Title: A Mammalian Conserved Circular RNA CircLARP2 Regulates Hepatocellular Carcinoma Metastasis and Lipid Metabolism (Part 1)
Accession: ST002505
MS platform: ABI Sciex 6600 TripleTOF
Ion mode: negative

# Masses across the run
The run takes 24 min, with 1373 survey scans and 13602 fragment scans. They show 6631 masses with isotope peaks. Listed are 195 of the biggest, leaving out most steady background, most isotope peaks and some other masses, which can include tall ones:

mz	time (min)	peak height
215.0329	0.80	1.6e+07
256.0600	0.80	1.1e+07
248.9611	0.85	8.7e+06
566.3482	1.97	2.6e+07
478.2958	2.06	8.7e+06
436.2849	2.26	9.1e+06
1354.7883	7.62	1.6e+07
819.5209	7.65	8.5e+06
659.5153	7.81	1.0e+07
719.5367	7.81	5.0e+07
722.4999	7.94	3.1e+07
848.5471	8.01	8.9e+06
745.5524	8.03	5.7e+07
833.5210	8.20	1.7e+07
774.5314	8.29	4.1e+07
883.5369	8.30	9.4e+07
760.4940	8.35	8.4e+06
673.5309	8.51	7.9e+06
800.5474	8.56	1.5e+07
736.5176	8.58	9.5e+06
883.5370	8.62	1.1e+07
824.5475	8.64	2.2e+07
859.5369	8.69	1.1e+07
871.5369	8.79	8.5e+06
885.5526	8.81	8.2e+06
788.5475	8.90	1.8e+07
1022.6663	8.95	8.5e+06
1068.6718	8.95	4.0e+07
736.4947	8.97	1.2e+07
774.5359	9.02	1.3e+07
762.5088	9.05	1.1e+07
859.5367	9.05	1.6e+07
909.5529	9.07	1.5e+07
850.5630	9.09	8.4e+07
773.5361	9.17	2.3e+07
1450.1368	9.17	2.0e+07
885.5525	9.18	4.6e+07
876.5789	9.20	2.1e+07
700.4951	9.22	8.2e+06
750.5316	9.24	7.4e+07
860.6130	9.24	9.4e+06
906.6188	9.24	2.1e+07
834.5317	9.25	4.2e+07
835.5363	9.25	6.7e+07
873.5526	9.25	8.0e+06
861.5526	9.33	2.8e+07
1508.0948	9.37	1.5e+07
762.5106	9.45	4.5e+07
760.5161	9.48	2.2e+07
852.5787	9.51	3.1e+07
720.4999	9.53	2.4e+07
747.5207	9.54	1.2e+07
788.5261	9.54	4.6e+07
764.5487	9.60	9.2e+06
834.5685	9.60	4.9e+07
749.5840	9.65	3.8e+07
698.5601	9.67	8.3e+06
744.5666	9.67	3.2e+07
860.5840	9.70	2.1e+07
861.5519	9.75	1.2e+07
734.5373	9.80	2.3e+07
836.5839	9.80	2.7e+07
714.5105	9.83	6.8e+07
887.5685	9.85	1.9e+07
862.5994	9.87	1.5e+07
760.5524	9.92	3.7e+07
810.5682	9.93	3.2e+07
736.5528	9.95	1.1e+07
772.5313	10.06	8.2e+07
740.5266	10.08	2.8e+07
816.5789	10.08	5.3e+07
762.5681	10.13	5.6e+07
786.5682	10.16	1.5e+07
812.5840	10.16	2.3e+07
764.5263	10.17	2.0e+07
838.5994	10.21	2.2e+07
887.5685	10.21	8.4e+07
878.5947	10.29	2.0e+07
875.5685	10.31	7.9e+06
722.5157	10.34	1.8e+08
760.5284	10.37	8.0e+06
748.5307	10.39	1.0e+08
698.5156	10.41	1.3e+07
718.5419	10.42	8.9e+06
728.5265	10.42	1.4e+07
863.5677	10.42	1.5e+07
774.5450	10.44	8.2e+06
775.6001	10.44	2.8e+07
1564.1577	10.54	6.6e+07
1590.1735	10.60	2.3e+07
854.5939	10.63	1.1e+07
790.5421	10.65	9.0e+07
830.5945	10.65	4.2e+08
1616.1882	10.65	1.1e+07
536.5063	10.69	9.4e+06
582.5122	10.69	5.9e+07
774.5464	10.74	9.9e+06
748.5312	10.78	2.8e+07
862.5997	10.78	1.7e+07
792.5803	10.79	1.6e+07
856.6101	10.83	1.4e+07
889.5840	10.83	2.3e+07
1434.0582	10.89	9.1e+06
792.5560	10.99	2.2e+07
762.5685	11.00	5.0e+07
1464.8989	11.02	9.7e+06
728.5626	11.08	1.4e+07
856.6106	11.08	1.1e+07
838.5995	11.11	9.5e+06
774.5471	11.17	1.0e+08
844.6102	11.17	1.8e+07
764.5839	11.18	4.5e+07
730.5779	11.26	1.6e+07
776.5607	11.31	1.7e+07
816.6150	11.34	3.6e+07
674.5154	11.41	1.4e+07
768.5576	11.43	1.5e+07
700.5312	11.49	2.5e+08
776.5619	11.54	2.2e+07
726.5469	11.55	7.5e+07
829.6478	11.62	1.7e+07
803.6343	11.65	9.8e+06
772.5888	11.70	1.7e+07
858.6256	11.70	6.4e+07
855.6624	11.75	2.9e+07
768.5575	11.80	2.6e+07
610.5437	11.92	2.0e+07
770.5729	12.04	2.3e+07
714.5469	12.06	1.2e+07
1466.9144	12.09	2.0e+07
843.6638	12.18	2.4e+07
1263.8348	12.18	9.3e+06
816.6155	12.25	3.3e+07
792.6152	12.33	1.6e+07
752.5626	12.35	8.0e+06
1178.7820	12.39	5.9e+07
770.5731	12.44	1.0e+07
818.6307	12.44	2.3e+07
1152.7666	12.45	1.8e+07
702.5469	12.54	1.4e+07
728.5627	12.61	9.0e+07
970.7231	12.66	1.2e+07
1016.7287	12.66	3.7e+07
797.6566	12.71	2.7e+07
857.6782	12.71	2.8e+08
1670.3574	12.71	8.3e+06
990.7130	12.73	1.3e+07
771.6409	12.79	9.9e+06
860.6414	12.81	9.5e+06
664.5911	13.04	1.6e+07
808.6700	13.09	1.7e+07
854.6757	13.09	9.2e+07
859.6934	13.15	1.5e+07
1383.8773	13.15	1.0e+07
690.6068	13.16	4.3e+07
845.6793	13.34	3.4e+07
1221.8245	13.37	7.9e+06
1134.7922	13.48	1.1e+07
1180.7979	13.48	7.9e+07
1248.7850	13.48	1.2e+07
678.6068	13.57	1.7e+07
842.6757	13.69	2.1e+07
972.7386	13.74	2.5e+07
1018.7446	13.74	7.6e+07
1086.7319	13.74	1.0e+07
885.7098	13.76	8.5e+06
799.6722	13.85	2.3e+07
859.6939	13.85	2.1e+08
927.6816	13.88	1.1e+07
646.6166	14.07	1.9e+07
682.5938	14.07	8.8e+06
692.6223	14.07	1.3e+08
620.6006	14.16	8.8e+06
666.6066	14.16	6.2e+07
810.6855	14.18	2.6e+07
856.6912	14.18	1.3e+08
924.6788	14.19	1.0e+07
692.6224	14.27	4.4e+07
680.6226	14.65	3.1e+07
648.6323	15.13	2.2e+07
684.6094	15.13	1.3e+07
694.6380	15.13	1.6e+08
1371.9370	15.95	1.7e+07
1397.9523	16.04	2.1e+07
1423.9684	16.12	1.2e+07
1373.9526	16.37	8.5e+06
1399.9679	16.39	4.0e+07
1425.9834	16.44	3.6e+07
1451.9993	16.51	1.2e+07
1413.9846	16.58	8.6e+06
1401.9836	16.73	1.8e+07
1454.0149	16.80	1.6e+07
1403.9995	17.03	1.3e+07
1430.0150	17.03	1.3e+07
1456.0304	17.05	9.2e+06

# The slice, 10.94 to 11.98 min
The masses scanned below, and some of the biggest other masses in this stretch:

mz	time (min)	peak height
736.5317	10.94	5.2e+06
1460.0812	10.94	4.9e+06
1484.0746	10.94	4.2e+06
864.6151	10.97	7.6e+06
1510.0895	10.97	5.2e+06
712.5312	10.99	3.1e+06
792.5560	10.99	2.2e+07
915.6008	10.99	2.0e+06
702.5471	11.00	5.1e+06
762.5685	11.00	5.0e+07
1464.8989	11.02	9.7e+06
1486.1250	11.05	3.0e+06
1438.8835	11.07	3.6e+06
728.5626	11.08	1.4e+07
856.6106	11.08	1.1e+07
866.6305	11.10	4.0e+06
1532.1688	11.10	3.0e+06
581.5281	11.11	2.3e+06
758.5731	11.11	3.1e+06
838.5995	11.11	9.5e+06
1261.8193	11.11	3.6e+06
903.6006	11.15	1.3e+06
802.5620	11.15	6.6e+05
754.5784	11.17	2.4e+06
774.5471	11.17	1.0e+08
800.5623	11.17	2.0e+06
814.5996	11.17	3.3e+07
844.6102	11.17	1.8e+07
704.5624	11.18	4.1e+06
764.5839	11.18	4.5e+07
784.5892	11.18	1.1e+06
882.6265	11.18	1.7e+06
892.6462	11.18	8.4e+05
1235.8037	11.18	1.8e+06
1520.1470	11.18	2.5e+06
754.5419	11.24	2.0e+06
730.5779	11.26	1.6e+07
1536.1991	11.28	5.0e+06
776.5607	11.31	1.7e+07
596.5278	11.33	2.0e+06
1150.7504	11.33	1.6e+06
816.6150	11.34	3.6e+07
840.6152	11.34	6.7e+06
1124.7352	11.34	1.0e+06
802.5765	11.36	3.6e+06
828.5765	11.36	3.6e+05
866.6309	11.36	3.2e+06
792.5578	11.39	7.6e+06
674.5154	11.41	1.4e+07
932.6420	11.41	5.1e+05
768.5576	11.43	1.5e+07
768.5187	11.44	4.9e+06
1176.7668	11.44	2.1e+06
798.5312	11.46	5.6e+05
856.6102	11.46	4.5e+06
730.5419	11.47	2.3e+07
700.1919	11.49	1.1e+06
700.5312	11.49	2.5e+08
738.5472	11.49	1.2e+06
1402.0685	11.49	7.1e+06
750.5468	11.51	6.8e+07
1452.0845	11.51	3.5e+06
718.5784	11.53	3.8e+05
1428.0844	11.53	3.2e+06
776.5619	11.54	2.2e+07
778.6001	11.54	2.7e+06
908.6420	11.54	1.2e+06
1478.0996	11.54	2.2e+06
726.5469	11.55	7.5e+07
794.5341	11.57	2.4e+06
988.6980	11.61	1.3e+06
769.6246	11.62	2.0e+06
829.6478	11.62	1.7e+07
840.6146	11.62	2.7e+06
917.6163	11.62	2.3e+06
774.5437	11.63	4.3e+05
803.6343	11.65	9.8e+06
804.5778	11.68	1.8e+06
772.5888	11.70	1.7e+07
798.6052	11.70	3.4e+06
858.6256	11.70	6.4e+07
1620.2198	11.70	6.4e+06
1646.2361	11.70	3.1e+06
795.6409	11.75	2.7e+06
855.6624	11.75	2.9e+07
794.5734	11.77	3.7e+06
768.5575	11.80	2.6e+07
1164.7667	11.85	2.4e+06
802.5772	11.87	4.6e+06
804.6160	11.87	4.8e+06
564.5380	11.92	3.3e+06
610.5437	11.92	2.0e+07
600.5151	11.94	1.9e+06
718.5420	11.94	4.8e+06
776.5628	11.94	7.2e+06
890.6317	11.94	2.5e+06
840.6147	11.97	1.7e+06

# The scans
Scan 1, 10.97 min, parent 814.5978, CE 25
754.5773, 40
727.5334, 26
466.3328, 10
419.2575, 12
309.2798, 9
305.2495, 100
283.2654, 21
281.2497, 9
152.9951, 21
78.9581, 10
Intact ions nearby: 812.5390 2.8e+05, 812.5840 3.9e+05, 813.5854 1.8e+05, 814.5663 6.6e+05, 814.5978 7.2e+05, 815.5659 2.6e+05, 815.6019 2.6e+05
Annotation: Tentatively the lipid PC O-36:3 (C44H84NO7P, [M+HCOO]-). (p = 0.55).
Peak formulas, by exact mass: 754.5773 = C43H81NO7P- (C2H4O2 lost) | 727.5334 = C44H74NO5P-• | 466.3328 = C23H49NO6P- | 419.2575 = C21H40O6P- | 309.2798 = C20H37O2- | 305.2495 = C20H33O2- | 283.2654 = C18H35O2- | 281.2497 = C18H33O2-

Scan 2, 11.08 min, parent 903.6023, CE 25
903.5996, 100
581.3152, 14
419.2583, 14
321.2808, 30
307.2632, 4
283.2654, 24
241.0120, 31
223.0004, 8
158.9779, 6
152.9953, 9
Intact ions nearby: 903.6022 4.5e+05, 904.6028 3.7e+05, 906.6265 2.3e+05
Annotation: [M-H]- of PI 18:0_21:2, C48H89O13P (rule-based lipid annotation).
Peak formulas, by exact mass: 903.5996 = C48H88O13P- (precursor) | 419.2583 = C21H40O6P- | 321.2808 = C21H37O2- | 283.2654 = C18H35O2- | 241.0120 = C6H10O8P- | 152.9953 = C3H6O5P-

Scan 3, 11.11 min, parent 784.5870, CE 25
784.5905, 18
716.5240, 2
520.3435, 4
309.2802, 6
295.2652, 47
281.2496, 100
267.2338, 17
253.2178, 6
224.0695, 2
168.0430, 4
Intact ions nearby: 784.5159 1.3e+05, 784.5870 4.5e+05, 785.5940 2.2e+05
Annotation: Ion C44H83NO8P-, likely [M-H]- of C44H84NO8P; structure open. (p = 0.99). Likely class: Glycerophospholipids.
Peak formulas, by exact mass: 784.5905 = C44H83NO8P- (precursor) | 309.2802 = C20H37O2- | 295.2652 = C19H35O2- | 281.2496 = C18H33O2- | 267.2338 = C17H31O2- | 253.2178 = C16H29O2- | 168.0430 = C4H11NO4P-

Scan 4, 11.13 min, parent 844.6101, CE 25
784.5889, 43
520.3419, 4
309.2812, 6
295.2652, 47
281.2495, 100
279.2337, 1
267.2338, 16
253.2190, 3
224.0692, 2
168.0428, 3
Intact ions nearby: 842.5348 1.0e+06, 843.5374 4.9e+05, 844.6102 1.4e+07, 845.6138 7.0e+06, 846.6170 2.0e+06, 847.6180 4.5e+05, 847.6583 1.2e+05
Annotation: Fragments are those of a phosphatidylcholine. Mass fits PC 18:1_19:1, C45H86NO8P, as [M+HCOO]-.
Peak formulas, by exact mass: 784.5889 = C44H83NO8P- (C2H4O2 lost) | 520.3419 = C26H51NO7P- | 309.2812 = C20H37O2- | 295.2652 = C19H35O2- | 281.2495 = C18H33O2- | 267.2338 = C17H31O2-

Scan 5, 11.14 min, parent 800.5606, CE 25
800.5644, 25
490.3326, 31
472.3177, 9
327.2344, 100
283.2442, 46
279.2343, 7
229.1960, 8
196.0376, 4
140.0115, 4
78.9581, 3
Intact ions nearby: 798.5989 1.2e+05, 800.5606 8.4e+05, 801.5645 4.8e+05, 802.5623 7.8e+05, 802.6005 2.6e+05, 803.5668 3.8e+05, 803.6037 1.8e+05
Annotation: Ion formula C47H79NO7P-; adduct and structure open. (p = 0.98).
Peak formulas, by exact mass: 800.5644 = C47H79NO7P- (precursor) | 490.3326 = C25H49NO6P- | 327.2344 = C22H31O2- | 283.2442 = C21H31- | 279.2343 = C18H31O2- | 229.1960 = C17H25- | 196.0376 = C5H11NO5P-

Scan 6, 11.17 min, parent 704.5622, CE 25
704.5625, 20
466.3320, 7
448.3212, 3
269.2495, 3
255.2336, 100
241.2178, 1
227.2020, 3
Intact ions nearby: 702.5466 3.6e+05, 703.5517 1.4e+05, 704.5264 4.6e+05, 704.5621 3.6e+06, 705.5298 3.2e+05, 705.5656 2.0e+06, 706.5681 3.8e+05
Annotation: Ion formula C39H79NO7P-; adduct and structure open. (p = 0.98). Likely class: Glycerophospholipids.
Peak formulas, by exact mass: 704.5625 = C39H79NO7P- (precursor) | 466.3320 = C23H49NO6P- | 255.2336 = C16H31O2-

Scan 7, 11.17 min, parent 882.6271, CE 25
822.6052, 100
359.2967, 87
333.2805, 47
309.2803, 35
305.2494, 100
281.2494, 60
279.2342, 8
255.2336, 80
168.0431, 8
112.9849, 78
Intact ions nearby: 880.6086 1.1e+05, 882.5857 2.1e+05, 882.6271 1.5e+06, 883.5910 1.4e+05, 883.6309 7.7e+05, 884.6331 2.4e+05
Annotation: Level 3: PC 40:4 | C48H88NO8P | [M+HCOO]-.
Peak formulas, by exact mass: 822.6052 = C47H85NO8P- (C2H4O2 lost) | 359.2967 = C24H39O2- | 333.2805 = C22H37O2- | 309.2803 = C20H37O2- | 305.2494 = C20H33O2- | 281.2494 = C18H33O2- | 279.2342 = C18H31O2- | 255.2336 = C16H31O2- | 168.0431 = C4H11NO4P-

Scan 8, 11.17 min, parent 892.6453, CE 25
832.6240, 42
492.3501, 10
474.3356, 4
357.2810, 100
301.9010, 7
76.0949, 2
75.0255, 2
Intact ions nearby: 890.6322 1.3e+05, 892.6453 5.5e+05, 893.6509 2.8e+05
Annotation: Ion C51H91NO9P-, likely [M+HCOO]- of C50H90NO7P; structure open. (p = 0.97).
Peak formulas, by exact mass: 832.6240 = C49H87NO7P- (C2H4O2 lost) | 357.2810 = C24H37O2-

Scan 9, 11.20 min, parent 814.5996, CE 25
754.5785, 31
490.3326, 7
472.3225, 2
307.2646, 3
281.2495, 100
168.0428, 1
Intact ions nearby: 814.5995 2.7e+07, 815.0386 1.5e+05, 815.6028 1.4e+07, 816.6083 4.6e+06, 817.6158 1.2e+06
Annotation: Ion C45H85NO9P-, likely [M+HCOO]- of C44H84NO7P; structure open. (p = 0.95).
Peak formulas, by exact mass: 754.5785 = C43H81NO7P- (C2H4O2 lost) | 490.3326 = C25H49NO6P- | 281.2495 = C18H33O2-

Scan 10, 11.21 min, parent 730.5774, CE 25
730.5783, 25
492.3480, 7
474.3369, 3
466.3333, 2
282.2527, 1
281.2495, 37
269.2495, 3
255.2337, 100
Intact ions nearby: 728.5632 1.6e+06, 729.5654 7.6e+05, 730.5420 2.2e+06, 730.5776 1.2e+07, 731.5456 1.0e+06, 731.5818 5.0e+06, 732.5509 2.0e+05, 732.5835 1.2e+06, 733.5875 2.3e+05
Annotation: Ion C41H81NO7P-, likely [M-H]- of C41H82NO7P; structure open. (p = 0.93).
Peak formulas, by exact mass: 730.5783 = C41H81NO7P- (precursor) | 492.3480 = C25H51NO6P- | 281.2495 = C18H33O2- | 255.2337 = C16H31O2-

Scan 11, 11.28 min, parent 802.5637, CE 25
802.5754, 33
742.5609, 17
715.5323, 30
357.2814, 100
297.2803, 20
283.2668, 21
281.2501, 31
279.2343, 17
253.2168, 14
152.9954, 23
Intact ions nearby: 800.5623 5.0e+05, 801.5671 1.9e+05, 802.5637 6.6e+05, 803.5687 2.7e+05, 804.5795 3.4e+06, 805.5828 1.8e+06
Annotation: The fragments point to phosphatidylserine: PS 18:1_19:0, C43H82NO10P, [M-H]-.
Peak formulas, by exact mass: 357.2814 = C24H37O2- | 297.2803 = C19H37O2- | 281.2501 = C18H33O2- | 279.2343 = C18H31O2- | 152.9954 = C3H6O5P-

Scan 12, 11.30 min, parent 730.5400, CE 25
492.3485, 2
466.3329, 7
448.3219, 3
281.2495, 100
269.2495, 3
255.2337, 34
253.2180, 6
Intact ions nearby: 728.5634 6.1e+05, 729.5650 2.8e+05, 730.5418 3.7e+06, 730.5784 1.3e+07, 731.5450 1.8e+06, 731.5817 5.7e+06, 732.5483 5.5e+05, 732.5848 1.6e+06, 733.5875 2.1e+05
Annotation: Ion C40H77NO8P-, likely [M-H]- of C40H78NO8P; structure open. (p = 1.00).
Peak formulas, by exact mass: 466.3329 = C23H49NO6P- | 281.2495 = C18H33O2- | 255.2337 = C16H31O2- | 253.2180 = C16H29O2-

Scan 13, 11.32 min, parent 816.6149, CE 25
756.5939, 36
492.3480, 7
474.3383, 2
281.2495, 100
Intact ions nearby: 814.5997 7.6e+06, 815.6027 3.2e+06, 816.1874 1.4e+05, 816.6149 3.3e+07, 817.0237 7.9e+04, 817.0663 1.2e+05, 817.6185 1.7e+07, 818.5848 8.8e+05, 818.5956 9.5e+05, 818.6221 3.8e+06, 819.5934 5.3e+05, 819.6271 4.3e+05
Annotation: Ion C45H87NO9P-, likely [M+HCOO]- of C44H86NO7P; structure open. (p = 0.98). Likely class: Glycerophospholipids.
Peak formulas, by exact mass: 756.5939 = C43H83NO7P- (C2H4O2 lost) | 492.3480 = C25H51NO6P- | 281.2495 = C18H33O2-

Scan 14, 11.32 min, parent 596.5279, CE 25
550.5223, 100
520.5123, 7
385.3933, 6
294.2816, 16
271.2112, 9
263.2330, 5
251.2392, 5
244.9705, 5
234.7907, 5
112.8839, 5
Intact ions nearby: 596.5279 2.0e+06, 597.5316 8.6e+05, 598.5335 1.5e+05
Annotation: Ion formula C36H70NO5-; adduct and structure open. (p = 1.00).
Peak formulas, by exact mass: 550.5223 = C35H68NO3- (CH2O2 lost) | 520.5123 = C34H66NO2- (C2H4O3 lost) | 294.2816 = C19H36NO- | 251.2392 = C17H31O-

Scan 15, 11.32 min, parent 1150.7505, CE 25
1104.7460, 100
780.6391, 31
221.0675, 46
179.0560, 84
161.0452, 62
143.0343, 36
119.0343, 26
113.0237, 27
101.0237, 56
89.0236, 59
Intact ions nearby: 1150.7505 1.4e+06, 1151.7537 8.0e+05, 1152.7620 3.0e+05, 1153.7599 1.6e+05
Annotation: Ion formula C59H108NO20-; adduct and structure open. (p = 0.95).
Peak formulas, by exact mass: 1104.7460 = C58H106NO18- (CH2O2 lost) | 780.6391 = C46H86NO8- | 221.0675 = C8H13O7- | 179.0560 = C6H11O6- | 161.0452 = C6H9O5- | 119.0343 = C4H7O4-

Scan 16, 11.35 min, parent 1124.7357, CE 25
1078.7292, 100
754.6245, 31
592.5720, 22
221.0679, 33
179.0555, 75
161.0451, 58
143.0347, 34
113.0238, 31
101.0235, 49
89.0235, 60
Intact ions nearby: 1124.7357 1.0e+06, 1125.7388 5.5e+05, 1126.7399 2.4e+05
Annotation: Ion formula C57H106NO20-; adduct and structure open. (p = 0.97).
Peak formulas, by exact mass: 1078.7292 = C56H104NO18- (CH2O2 lost) | 754.6245 = C44H84NO8- | 221.0679 = C8H13O7- | 161.0451 = C6H9O5- | 143.0347 = C6H7O4- | 113.0238 = C5H5O3-

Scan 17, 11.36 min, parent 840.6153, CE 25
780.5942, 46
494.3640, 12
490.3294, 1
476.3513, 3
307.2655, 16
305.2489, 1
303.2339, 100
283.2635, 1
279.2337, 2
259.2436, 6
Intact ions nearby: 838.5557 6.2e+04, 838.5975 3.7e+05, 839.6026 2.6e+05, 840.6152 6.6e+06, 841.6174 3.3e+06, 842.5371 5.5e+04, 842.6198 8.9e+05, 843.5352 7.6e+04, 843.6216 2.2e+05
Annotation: Ion C47H87NO9P-, likely [M+HCOO]- of C46H86NO7P; structure open. (p = 0.98).
Peak formulas, by exact mass: 780.5942 = C45H83NO7P- (C2H4O2 lost) | 494.3640 = C25H53NO6P- | 307.2655 = C20H35O2- | 303.2339 = C20H31O2- | 259.2436 = C19H31-

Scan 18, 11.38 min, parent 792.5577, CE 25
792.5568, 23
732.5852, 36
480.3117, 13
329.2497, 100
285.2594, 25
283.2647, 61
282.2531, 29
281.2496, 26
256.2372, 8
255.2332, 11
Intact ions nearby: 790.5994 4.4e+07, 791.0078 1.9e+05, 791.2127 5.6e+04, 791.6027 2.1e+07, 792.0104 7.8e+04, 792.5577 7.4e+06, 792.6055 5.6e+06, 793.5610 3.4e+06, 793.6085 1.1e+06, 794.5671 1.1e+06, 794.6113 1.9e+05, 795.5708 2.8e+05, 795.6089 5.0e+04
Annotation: Level 3: PE 18:0_22:5 | C45H80NO8P | [M-H]-. Double-bond positions are not determined.
Peak formulas, by exact mass: 792.5568 = C45H79NO8P- (precursor) | 480.3117 = C23H47NO7P- | 329.2497 = C22H33O2- | 285.2594 = C21H33- | 283.2647 = C18H35O2- | 281.2496 = C18H33O2- | 255.2332 = C16H31O2-

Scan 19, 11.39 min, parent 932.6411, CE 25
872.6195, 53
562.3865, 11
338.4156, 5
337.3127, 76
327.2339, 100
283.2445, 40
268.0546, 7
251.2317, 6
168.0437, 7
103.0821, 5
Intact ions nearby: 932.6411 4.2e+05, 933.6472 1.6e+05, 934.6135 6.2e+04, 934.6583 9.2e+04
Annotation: phosphatidylcholine; PC 22:1_22:6; C52H90NO8P; [M+HCOO]-.
Peak formulas, by exact mass: 872.6195 = C51H87NO8P- (C2H4O2 lost) | 337.3127 = C22H41O2- | 327.2339 = C22H31O2- | 283.2445 = C21H31- | 168.0437 = C4H11NO4P-

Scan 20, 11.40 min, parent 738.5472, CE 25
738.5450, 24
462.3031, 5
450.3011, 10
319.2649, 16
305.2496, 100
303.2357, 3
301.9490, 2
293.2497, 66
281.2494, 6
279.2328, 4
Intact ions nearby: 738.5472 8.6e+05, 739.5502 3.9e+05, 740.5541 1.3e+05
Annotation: Ion C42H77NO7P-, likely [M-H]- of C42H78NO7P; structure open. (p = 0.97). Likely class: Glycerophospholipids.
Peak formulas, by exact mass: 738.5450 = C42H77NO7P- (precursor) | 450.3011 = C22H45NO6P- | 319.2649 = C21H35O2- | 305.2496 = C20H33O2- | 293.2497 = C19H33O2- | 281.2494 = C18H33O2-

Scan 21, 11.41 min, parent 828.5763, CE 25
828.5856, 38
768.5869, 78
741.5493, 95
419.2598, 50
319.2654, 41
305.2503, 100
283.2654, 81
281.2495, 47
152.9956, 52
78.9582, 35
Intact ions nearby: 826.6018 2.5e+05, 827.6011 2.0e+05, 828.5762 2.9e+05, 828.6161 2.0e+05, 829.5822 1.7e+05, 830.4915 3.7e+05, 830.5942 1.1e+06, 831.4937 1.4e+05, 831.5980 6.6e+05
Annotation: PS 39:2, C45H84NO10P, [M-H]-; phosphatidylserine by its class-specific fragments.
Peak formulas, by exact mass: 828.5856 = C45H83NO10P- (precursor) | 419.2598 = C28H35O3- | 319.2654 = C21H35O2- | 305.2503 = C20H33O2- | 283.2654 = C18H35O2- | 281.2495 = C18H33O2- | 152.9956 = C3H6O5P-

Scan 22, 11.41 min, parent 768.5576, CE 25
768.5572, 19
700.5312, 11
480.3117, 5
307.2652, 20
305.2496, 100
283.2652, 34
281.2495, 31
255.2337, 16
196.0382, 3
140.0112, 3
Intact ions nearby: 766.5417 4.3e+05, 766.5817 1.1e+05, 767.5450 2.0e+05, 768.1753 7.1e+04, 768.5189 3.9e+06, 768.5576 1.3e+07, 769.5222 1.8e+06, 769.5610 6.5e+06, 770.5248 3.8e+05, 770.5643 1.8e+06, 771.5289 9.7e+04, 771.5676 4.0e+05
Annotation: Level 3: PE 38:3 | C43H80NO8P | [M-H]-.
Peak formulas, by exact mass: 768.5572 = C43H79NO8P- (precursor) | 700.5312 = C39H75NO7P- (C4H4O lost) | 480.3117 = C23H47NO7P- | 307.2652 = C20H35O2- | 305.2496 = C20H33O2- | 283.2652 = C18H35O2- | 281.2495 = C18H33O2- | 255.2337 = C16H31O2-

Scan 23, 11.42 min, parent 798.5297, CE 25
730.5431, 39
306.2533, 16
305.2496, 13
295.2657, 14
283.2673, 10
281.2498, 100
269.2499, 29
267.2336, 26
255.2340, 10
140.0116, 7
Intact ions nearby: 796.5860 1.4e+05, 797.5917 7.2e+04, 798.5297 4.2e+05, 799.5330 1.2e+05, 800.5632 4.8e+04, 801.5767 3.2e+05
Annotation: Comes out with scan 12, and together they fit one molecule, C40H78NO8P, as [M-H]- there and [M-H+HCOONa]- here. The ion is then C41H78NNaO10P-.
Peak formulas, by exact mass: 730.5431 = C40H77NO8P- (CHNaO2 lost) | 305.2496 = C20H33O2- | 295.2657 = C19H35O2- | 281.2498 = C18H33O2- | 269.2499 = C17H33O2- | 267.2336 = C17H31O2- | 255.2340 = C16H31O2-

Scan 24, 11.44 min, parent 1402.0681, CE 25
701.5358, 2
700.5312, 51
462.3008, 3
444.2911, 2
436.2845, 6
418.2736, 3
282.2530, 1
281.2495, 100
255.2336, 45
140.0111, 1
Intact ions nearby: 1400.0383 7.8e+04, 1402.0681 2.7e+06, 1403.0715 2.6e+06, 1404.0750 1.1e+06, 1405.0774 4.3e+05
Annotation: Ion formula C78H151N2O14P2-; adduct and structure open. (p = 0.98). Likely class: Glycerophospholipids. Another ion of the same compound would help confirm this.
Peak formulas, by exact mass: 436.2845 = C21H43NO6P- | 281.2495 = C18H33O2- | 255.2336 = C16H31O2-

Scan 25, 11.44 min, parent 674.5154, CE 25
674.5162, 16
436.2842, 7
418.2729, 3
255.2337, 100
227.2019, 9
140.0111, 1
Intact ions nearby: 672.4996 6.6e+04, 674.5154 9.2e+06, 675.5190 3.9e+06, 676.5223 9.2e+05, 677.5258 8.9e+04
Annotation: Ion formula C37H73NO7P-; adduct and structure open. (p = 0.95).
Peak formulas, by exact mass: 674.5162 = C37H73NO7P- (precursor) | 436.2842 = C21H43NO6P- | 255.2337 = C16H31O2- | 227.2019 = C14H27O2-

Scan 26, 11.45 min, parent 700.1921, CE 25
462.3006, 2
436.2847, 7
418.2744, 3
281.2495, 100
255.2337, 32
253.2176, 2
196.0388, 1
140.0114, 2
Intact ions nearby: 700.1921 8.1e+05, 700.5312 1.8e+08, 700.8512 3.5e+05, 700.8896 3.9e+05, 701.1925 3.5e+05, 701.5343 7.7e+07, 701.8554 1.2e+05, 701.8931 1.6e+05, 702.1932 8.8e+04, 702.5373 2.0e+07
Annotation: No confident match or formula. The spectrum may be mixed.

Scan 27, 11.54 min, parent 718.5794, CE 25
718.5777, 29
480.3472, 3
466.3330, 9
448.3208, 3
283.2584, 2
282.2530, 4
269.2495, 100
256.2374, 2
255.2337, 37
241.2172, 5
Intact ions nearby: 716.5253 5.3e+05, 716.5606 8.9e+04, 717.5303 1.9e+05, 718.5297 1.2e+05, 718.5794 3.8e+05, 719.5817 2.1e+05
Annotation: Ion C40H81NO7P-, likely [M-H]- of C40H82NO7P; structure open. (p = 0.93).
Peak formulas, by exact mass: 718.5777 = C40H81NO7P- (precursor) | 269.2495 = C17H33O2- | 255.2337 = C16H31O2- | 241.2172 = C15H29O2-

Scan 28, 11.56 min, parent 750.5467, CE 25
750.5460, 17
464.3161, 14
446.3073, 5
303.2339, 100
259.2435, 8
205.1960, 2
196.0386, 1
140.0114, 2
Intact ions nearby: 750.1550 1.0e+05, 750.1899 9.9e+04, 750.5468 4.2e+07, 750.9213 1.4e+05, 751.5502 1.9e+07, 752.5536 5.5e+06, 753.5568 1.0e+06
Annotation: Ion formula C43H77NO7P-; adduct and structure open. (p = 1.00). Likely class: Glycerophospholipids.
Peak formulas, by exact mass: 750.5460 = C43H77NO7P- (precursor) | 464.3161 = C23H47NO6P- | 303.2339 = C20H31O2- | 259.2435 = C19H31-

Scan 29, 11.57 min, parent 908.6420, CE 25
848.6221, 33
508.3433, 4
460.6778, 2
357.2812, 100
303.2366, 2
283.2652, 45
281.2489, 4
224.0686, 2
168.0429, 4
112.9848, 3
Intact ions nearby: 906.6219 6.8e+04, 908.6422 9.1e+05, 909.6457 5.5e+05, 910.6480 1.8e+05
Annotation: phosphatidylcholine; PC 18:0_24:5; C50H90NO8P; [M+HCOO]-. Chain lengths come from the fragments; sn-positions and double-bond positions are open.
Peak formulas, by exact mass: 848.6221 = C49H87NO8P- (C2H4O2 lost) | 508.3433 = C25H51NO7P- | 357.2812 = C24H37O2- | 283.2652 = C18H35O2- | 168.0429 = C4H11NO4P-

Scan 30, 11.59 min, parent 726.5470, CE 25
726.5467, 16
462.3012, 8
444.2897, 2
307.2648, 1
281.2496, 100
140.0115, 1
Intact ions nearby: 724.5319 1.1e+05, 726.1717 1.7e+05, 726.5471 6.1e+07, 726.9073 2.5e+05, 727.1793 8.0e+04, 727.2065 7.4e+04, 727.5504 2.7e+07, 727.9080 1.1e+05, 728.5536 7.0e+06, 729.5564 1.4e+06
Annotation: Ion formula C41H77NO7P-; adduct and structure open. (p = 1.00).
Peak formulas, by exact mass: 726.5467 = C41H77NO7P- (precursor) | 462.3012 = C23H45NO6P- | 281.2496 = C18H33O2-

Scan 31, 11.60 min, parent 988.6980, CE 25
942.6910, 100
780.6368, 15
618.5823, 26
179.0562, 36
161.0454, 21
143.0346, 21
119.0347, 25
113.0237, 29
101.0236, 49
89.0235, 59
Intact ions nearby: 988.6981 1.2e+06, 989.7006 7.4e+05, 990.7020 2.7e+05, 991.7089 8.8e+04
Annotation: Ion formula C53H98NO15-; adduct and structure open. (p = 0.93).
Peak formulas, by exact mass: 942.6910 = C52H96NO13- (CH2O2 lost) | 780.6368 = C46H86NO8- | 179.0562 = C6H11O6- | 161.0454 = C6H9O5- | 143.0346 = C6H7O4- | 119.0347 = C4H7O4-

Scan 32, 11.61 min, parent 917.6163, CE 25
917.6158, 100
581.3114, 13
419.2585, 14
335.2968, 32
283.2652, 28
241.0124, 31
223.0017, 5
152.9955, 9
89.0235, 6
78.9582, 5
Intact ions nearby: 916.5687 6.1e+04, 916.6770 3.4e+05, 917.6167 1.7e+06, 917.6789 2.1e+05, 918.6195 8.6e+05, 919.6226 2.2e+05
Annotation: phosphatidylinositol; PI 18:0_22:2; C49H91O13P; [M-H]-.
Peak formulas, by exact mass: 917.6158 = C49H90O13P- (precursor) | 581.3114 = C27H50O11P- | 419.2585 = C21H40O6P- | 335.2968 = C22H39O2- | 283.2652 = C18H35O2- | 241.0124 = C6H10O8P- | 223.0017 = C6H8O7P- | 152.9955 = C3H6O5P-

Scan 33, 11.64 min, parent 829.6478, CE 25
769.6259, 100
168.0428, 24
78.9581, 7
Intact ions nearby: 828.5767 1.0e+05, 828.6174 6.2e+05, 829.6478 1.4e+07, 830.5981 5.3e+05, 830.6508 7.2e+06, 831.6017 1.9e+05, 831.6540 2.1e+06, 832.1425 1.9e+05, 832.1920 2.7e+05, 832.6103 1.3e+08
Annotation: Lipid SM 40:2;O2 (C45H89N2O6P, [M+HCOO]-); chains and positions are not fixed. (p = 0.91).
Peak formulas, by exact mass: 769.6259 = C44H86N2O6P- (C2H4O2 lost) | 168.0428 = C4H11NO4P-

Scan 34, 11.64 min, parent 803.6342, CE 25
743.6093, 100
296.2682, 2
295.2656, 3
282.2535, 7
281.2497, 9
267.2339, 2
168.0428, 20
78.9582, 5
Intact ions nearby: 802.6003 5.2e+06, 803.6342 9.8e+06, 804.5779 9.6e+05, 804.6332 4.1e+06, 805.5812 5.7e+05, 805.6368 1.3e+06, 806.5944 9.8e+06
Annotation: SM 38:1;O2, C43H87N2O6P, [M+HCOO]-; sphingomyelin by its class-specific fragments.
Peak formulas, by exact mass: 743.6093 = C42H84N2O6P- (C2H4O2 lost) | 281.2497 = C18H33O2- | 168.0428 = C4H11NO4P-

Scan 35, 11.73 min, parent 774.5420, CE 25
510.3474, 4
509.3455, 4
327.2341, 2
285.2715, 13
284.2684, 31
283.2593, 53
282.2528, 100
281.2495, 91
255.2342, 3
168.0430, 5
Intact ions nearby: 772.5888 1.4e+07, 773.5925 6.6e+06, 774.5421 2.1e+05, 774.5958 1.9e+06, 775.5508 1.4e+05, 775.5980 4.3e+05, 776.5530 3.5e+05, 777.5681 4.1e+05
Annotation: Ion formula C42H78O10P-; adduct and structure open. What was isolated is the M+1 isotope of that ion. The spectrum may be mixed.

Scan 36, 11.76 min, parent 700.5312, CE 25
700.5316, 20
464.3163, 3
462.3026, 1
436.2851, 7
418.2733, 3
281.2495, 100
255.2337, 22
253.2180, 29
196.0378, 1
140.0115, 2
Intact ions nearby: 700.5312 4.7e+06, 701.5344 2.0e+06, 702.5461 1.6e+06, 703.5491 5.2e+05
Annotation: Ion C39H75NO7P-, likely [M-H]- of C39H76NO7P; structure open. (p = 0.99).
Peak formulas, by exact mass: 700.5316 = C39H75NO7P- (precursor) | 436.2851 = C21H43NO6P- | 281.2495 = C18H33O2- | 255.2337 = C16H31O2- | 253.2180 = C16H29O2-

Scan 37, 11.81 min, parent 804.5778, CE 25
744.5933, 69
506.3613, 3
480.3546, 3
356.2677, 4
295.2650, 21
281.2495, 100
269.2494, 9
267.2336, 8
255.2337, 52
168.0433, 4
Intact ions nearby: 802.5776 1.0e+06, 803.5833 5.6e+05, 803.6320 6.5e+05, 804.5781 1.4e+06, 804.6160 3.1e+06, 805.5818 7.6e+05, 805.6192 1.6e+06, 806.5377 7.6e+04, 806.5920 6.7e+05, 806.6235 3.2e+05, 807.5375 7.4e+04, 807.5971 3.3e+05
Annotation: Lipid PC 34:1 (C42H82NO8P, [M+HCOO]-); chains and positions are not fixed. (p = 0.95).
Peak formulas, by exact mass: 295.2650 = C19H35O2- | 281.2495 = C18H33O2- | 269.2494 = C17H33O2- | 267.2336 = C17H31O2- | 255.2337 = C16H31O2-

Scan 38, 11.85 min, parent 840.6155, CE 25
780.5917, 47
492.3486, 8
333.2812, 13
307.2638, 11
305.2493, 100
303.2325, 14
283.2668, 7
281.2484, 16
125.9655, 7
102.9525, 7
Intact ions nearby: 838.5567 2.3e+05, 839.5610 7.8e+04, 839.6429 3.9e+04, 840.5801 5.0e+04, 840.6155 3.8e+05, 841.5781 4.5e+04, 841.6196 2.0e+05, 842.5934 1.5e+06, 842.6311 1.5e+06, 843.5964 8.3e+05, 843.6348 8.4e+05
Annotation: Tentatively the lipid PC O-38:4 (C46H86NO7P, [M+HCOO]-). (p = 0.51).
Peak formulas, by exact mass: 780.5917 = C45H83NO7P- (C2H4O2 lost) | 492.3486 = C25H51NO6P- | 333.2812 = C22H37O2- | 305.2493 = C20H33O2- | 281.2484 = C18H33O2-

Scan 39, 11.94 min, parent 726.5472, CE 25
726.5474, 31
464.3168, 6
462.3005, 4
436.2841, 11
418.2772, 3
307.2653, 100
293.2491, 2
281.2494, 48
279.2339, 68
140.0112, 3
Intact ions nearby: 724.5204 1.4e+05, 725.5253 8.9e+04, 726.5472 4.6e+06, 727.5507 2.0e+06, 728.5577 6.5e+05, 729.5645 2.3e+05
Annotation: Ion formula C41H77NO7P-; adduct and structure open. (p = 0.99).
Peak formulas, by exact mass: 726.5474 = C41H77NO7P- (precursor) | 464.3168 = C23H47NO6P- | 436.2841 = C21H43NO6P- | 307.2653 = C20H35O2- | 281.2494 = C18H33O2- | 279.2339 = C18H31O2-

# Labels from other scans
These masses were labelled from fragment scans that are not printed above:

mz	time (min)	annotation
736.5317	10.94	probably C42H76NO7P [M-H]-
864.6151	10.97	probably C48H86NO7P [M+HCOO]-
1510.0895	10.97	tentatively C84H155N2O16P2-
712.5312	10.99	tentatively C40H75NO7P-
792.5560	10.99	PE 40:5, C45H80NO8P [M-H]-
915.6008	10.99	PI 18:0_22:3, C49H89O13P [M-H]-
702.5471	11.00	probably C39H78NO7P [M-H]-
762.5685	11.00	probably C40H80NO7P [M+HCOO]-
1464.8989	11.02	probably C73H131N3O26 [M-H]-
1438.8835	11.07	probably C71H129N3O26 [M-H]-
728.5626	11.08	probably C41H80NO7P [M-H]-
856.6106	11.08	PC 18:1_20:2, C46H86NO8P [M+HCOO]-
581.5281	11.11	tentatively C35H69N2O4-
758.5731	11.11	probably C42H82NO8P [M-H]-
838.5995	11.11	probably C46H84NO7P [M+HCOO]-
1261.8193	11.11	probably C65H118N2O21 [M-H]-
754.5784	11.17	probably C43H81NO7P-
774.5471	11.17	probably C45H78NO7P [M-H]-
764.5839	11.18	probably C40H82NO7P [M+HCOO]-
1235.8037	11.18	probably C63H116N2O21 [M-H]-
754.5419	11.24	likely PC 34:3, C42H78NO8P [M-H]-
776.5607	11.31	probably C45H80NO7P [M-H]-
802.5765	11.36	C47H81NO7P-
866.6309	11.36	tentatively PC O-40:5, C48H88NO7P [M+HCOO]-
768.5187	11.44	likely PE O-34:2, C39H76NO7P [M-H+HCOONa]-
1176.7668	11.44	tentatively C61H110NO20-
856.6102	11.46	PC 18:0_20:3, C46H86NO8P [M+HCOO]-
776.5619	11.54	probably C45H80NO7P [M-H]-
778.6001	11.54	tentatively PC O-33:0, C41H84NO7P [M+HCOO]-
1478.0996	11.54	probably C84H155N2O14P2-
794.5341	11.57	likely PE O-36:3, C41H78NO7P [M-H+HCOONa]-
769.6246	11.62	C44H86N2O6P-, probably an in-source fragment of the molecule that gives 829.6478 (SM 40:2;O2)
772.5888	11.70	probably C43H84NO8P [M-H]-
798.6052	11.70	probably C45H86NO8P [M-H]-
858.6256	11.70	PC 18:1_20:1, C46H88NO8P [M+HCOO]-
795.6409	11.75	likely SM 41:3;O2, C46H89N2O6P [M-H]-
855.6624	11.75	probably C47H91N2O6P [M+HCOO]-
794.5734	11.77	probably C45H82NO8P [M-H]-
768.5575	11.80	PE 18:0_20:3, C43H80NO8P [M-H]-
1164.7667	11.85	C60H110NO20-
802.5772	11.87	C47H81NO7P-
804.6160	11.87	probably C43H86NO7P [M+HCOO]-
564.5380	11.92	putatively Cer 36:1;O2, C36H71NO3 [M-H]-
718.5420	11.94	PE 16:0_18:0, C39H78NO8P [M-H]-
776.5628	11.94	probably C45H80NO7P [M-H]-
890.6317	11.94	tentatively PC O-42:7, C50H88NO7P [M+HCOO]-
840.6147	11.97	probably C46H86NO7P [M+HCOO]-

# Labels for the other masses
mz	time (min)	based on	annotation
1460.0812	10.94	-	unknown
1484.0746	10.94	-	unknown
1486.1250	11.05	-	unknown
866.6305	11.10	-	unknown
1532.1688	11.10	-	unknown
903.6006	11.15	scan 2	PI 18:0_21:2, C48H89O13P [M-H]-
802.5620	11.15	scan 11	PS 18:1_19:0, C43H82NO10P [M-H]-
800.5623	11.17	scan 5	C47H79NO7P-
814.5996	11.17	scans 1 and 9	tentatively PC O-36:3, C44H84NO7P [M+HCOO]-
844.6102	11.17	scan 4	PC 18:1_19:1, C45H86NO8P [M+HCOO]-
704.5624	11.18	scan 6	C39H79NO7P-
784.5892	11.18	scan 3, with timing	C44H83NO8P-, probably an in-source fragment of the molecule that gives 844.6102 (PC 18:1_19:1)
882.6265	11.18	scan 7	PC 40:4, C48H88NO8P [M+HCOO]-
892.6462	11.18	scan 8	probably C50H90NO7P [M+HCOO]-
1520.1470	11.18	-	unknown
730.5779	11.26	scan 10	probably C41H82NO7P [M-H]-
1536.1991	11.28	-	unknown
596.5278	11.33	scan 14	C36H70NO5-
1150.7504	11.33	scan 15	C59H108NO20-
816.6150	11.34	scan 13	probably C44H86NO7P [M+HCOO]-
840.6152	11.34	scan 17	probably C46H86NO7P [M+HCOO]-
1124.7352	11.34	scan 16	C57H106NO20-
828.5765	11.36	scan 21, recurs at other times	PS 39:2, C45H84NO10P [M-H]- (perhaps background, or a peak's tail)
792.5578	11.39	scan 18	PE 18:0_22:5, C45H80NO8P [M-H]-
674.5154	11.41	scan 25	C37H73NO7P-
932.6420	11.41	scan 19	PC 22:1_22:6, C52H90NO8P [M+HCOO]-
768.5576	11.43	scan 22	PE 38:3, C43H80NO8P [M-H]-
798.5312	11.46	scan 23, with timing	probably [M-H+HCOONa]- of the molecule that gives 730.5419 (C40H78NO8P)
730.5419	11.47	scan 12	probably C40H78NO8P [M-H]-
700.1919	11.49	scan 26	unknown
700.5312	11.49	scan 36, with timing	probably [M-H]- of the molecule that gives 768.5187 (likely PE O-34:2)
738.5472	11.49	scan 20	probably C42H78NO7P [M-H]-
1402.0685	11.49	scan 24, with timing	probably [2M-H]- of the molecule that gives 768.5187 (likely PE O-34:2)
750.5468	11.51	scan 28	C43H77NO7P-
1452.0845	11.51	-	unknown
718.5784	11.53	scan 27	probably C40H82NO7P [M-H]-
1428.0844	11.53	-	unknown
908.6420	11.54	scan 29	PC 18:0_24:5, C50H90NO8P [M+HCOO]-
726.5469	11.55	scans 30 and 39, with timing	probably [M-H]- of the molecule that gives 794.5341 (likely PE O-36:3)
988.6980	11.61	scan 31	C53H98NO15-
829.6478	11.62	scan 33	SM 40:2;O2, C45H89N2O6P [M+HCOO]-
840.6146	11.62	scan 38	tentatively PC O-38:4, C46H86NO7P [M+HCOO]-
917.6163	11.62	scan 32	PI 18:0_22:2, C49H91O13P [M-H]-
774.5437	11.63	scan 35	perhaps an isotope peak of C42H78O10P-
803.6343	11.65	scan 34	SM 38:1;O2, C43H87N2O6P [M+HCOO]-
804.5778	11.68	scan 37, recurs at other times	PC 34:1, C42H82NO8P [M+HCOO]- (perhaps background, or a peak's tail)
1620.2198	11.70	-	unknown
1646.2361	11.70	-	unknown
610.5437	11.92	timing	probably [M+HCOO]- of the molecule that gives 564.5380 (putatively Cer 36:1;O2)
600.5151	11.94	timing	probably [M+Cl]- of the molecule that gives 564.5380 (putatively Cer 36:1;O2)

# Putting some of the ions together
- At 11.17 min, 2 masses probably come from one molecule, PC 18:1_19:1 (C45H86NO8P): 844.6102 [M+HCOO]- and 784.5892 fragment.
- At 11.44 min, 3 masses probably come from one molecule, likely PE O-34:2 (C39H76NO7P): 768.5187 [M-H+HCOONa]-, 700.5312 [M-H]- and 1402.0685 [2M-H]-.
- At 11.47 min, 2 masses probably come from one molecule, C40H78NO8P: 730.5419 [M-H]- and 798.5312 [M-H+HCOONa]-.
- At 11.57 min, 2 masses probably come from one molecule, likely PE O-36:3 (C41H78NO7P): 794.5341 [M-H+HCOONa]- and 726.5469 [M-H]-.
- At 11.62 min, 2 masses probably come from one molecule, SM 40:2;O2 (C45H89N2O6P): 829.6478 [M+HCOO]- and 769.6246 fragment.
- At 11.92 min, 3 masses probably come from one molecule, putatively Cer 36:1;O2 (C36H71NO3): 564.5380 [M-H]-, 610.5437 [M+HCOO]- and 600.5151 [M+Cl]-.